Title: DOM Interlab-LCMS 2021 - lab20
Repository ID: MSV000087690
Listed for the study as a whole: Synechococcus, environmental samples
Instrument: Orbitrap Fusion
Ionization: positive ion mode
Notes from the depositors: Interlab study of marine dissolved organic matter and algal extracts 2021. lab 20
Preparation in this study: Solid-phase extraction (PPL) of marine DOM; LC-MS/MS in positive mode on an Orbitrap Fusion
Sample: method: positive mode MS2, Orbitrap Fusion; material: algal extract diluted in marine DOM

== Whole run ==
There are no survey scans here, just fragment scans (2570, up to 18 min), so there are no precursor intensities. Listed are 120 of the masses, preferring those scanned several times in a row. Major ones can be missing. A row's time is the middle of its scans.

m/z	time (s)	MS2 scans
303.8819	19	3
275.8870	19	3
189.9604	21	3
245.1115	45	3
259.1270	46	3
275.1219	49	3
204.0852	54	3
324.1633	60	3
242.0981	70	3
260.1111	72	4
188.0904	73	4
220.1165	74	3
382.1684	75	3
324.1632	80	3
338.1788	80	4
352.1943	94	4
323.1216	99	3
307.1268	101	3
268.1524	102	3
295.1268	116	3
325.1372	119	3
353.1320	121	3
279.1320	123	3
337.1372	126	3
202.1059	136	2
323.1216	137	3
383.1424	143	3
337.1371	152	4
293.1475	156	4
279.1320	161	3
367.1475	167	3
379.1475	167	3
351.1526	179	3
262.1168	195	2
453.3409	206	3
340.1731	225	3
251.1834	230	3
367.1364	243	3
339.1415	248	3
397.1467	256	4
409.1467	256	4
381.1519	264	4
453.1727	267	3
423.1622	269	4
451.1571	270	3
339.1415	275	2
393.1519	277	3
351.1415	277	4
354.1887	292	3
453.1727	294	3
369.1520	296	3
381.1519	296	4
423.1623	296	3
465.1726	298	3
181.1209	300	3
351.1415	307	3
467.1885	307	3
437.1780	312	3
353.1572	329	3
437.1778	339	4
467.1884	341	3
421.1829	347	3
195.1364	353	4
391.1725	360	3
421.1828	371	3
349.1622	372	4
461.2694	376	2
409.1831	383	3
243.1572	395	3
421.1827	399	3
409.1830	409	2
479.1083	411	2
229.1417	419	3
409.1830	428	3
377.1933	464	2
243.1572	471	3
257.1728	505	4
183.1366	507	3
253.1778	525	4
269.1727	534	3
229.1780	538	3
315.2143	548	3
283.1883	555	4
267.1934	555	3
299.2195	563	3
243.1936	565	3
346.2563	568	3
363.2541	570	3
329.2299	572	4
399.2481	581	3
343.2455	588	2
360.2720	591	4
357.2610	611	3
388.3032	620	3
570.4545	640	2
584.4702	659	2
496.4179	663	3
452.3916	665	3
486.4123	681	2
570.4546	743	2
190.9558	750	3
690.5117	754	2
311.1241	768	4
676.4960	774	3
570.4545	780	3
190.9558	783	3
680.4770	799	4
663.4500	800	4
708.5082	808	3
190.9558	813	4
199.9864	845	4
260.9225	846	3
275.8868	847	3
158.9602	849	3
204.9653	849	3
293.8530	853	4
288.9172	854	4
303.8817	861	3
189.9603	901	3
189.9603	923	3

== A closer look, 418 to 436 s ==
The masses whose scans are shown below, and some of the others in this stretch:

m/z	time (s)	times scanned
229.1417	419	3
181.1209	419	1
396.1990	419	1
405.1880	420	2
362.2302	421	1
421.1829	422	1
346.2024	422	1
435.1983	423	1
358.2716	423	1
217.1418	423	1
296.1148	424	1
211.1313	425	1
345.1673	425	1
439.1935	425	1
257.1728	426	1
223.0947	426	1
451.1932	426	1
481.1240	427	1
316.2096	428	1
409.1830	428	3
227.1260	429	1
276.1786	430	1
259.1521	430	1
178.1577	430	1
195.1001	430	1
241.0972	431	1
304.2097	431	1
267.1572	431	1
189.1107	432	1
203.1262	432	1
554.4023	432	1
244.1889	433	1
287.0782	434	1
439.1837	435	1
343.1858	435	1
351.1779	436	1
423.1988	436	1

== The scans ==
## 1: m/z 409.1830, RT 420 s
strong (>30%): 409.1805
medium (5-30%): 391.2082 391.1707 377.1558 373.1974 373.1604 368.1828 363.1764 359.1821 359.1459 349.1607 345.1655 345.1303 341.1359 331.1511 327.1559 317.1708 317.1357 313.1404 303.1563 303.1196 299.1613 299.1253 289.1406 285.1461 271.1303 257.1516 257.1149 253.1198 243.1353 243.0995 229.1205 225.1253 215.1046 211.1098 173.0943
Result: Fragment formulas: 391.1707 C21H27O7+, 377.1558 C20H25O7+, 359.1459 C20H23O6+, 349.1607 C19H25O6+, 331.1511 C19H23O5+, 299.1253 C18H19O4+. C21H29O8+; most likely C21H28O8 as [M+H]+. No structure assigned.

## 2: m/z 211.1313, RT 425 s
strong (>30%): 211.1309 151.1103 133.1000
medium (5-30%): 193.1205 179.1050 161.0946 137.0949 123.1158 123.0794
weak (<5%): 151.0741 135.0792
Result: Peaks explained: 193.1205 C12H17O2+, 179.1050 C11H15O2+, 161.0946 C11H13O+, 151.1103 C10H15O+, 137.0949 C9H13O+, 133.1000 C10H13+. Ion formula C12H19O3+; adduct and structure open.

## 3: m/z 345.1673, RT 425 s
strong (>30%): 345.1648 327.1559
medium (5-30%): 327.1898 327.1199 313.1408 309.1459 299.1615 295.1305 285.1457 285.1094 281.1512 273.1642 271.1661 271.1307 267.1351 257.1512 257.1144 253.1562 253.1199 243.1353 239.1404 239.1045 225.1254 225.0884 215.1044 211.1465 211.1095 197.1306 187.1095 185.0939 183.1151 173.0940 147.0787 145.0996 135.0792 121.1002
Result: Fragment formulas: 327.1559 C20H23O4+, 285.1457 C18H21O3+. Ion formula C20H25O5+; adduct and structure open.

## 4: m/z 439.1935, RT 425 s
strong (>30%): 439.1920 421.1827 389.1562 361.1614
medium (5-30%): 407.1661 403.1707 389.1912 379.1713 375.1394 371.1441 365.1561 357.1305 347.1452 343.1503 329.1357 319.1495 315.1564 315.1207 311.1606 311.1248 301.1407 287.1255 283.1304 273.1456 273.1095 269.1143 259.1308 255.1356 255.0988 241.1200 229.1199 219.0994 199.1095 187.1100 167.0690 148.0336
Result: C22H31O9+; most likely C22H30O9 as [M+H]+. No structure assigned.

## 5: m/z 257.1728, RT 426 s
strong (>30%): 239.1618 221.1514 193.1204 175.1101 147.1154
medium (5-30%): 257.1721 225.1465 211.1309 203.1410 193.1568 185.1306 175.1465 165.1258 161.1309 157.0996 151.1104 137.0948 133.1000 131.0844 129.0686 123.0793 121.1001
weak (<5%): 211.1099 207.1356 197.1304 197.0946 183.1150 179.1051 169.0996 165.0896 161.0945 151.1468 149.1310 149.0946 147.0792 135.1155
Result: C14H25O4+; most likely C14H24O4 as [M+H]+. No structure assigned.

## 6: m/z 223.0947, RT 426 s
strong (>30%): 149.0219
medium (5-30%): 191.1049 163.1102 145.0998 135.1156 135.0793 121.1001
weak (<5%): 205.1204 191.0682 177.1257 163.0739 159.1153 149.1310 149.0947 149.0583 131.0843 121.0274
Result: Ion formula C12H15O4+; adduct and structure open. Likely class: Benzene and substituted derivatives.

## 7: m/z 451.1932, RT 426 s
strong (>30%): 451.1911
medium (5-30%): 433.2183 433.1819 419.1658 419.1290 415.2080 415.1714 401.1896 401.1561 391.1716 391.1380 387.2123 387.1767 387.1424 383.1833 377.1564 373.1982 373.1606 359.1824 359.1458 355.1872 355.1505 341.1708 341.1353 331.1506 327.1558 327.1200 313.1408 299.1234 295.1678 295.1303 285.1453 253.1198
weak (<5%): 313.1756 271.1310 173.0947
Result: Assigned product ions: 433.1819 C23H29O8+, 419.1658 C22H27O8+, 401.1561 C22H25O7+, 391.1716 C21H27O7+, 373.1606 C21H25O6+, 341.1353 C20H21O5+. C23H31O9+; most likely C23H30O9 as [M+H]+. No structure assigned.

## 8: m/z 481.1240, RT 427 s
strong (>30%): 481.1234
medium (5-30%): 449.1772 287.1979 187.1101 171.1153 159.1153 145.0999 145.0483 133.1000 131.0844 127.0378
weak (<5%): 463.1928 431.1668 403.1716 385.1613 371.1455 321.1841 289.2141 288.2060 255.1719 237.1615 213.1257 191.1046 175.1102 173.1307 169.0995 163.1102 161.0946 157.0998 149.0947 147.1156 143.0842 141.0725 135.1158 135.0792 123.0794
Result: Small ions: 171.1153 C13H15+, 159.1153 C12H15+, 145.0999 C11H13+, 145.0483 C6H9O4+, 127.0378 C6H7O3+. Formula: undetermined. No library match.

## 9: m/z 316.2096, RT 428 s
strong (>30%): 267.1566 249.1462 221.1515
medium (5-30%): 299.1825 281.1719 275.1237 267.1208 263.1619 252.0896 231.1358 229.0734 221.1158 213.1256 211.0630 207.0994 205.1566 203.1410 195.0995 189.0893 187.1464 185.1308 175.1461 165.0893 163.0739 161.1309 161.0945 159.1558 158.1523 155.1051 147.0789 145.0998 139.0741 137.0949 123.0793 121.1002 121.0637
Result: Ion formula C16H30NO5+; adduct and structure open.

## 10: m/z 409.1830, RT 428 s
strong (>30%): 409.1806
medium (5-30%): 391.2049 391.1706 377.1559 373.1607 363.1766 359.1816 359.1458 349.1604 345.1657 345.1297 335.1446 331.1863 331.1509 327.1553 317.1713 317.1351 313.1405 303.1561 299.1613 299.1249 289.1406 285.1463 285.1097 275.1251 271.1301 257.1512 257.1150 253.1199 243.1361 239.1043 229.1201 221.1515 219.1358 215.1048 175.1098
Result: Fragment formulas: 377.1559 C20H25O7+, 331.1509 C19H23O5+. C21H29O8+; most likely C21H28O8 as [M+H]+. No structure assigned.

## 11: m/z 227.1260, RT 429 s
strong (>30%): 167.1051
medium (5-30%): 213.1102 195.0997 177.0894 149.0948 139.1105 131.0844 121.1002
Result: Ion formula C12H19O4+; adduct and structure open.

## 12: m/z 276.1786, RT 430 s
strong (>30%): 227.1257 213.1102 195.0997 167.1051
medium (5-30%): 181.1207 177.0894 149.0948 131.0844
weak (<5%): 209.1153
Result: Assigned product ions: 213.1102 C11H17O4+, 167.1051 C10H15O2+. Ion formula C13H26NO5+; adduct and structure open.

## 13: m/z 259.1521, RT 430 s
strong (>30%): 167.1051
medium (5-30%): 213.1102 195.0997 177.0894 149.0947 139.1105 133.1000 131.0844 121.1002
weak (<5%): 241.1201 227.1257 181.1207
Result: Mass differences fit C2H6O to 213.1102. Tentatively dimethyl 4-oxoundecanedioate, COC(=O)CCCCCCC(=O)CCC(=O)OC or a related isomer (C13H22O5, [M+H]+).
Chance of each structure for C13H22O5 [M+H]+:
- dimethyl 4-oxoundecanedioate, COC(=O)CCCCCCC(=O)CCC(=O)OC: 14%
- not listed: 86%

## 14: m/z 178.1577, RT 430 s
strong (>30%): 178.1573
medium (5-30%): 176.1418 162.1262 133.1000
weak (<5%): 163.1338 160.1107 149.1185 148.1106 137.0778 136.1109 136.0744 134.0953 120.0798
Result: Fragment formulas: 162.1262 C11H16N+, 133.1000 C10H13+, 120.0798 C8H10N+. C12H20N+; most likely C12H19N as [M+H]+. No structure assigned. Likely class: Benzene and substituted derivatives.
Chance of each structure for C12H19N [M+H]+:
- 2,6-Diisopropylaniline, CC(C)c1cccc(C(C)C)c1N: 31%
- not listed: 69%

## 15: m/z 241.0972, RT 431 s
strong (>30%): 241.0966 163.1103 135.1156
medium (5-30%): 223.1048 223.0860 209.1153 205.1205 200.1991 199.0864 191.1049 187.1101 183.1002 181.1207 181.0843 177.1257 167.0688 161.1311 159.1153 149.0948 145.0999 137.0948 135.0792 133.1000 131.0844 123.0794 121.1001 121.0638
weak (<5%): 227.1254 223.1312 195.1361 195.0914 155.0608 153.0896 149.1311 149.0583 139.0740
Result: Assigned product ions: 205.1205 C13H17O2+, 163.1103 C11H15O+, 159.1153 C12H15+, 135.1156 C10H15+, 135.0792 C9H11O+, 121.1001 C9H13+. Ion formula C13H18ClO2+; adduct and structure open.

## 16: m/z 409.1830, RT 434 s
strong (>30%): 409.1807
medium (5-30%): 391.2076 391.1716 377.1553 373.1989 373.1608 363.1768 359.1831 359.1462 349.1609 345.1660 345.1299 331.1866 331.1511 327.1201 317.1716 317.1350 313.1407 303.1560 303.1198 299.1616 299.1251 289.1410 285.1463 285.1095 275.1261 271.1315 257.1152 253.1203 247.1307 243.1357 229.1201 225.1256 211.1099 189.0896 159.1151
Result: Fragment formulas: 359.1462 C20H23O6+, 331.1511 C19H23O5+. C21H29O8+; most likely C21H28O8 as [M+H]+. No structure assigned.

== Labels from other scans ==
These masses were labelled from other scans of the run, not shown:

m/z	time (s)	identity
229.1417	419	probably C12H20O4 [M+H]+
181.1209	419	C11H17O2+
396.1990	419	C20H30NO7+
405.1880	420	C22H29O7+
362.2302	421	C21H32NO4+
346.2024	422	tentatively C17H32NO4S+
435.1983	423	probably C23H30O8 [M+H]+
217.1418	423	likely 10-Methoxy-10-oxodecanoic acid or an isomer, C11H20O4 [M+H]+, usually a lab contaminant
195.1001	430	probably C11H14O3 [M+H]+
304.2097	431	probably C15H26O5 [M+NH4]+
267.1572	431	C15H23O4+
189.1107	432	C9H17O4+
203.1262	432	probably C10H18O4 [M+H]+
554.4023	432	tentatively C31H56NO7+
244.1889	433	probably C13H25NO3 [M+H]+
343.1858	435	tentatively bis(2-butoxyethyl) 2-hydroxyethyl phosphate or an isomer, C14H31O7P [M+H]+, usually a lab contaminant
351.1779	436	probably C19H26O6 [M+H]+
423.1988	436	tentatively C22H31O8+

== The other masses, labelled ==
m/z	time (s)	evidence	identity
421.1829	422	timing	probably [M+H-H2O]+ of the molecule that gives 439.1935 (C22H30O9)
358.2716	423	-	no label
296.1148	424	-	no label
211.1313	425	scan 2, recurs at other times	C12H19O3+ (perhaps background, or a peak's tail)
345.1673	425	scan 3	C20H25O5+
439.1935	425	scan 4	probably C22H30O9 [M+H]+
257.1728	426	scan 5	probably C14H24O4 [M+H]+
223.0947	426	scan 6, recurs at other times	C12H15O4+ (perhaps background, or a peak's tail)
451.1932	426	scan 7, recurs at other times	probably C23H30O9 [M+H]+ (perhaps background, or a peak's tail)
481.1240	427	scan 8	no label
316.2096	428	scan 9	C16H30NO5+
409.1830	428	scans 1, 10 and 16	probably C21H28O8 [M+H]+
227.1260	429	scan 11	C12H19O4+
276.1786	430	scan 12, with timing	probably [M+NH4]+ of the molecule that gives 259.1521 (tentatively dimethyl 4-oxoundecanedioate or an isomer)
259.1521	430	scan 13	tentatively dimethyl 4-oxoundecanedioate or an isomer, C13H22O5 [M+H]+
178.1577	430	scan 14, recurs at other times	probably C12H19N [M+H]+ (perhaps background, or a peak's tail)
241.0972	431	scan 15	C13H18ClO2+
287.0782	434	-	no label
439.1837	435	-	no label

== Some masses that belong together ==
- At 425 s, 2 masses probably come from one molecule, C22H30O9: 439.1935 [M+H]+ and 421.1829 [M+H-H2O]+.
- At 430 s, 2 masses probably come from one molecule, tentatively dimethyl 4-oxoundecanedioate or an isomer (C13H22O5): 259.1521 [M+H]+ and 276.1786 [M+NH4]+.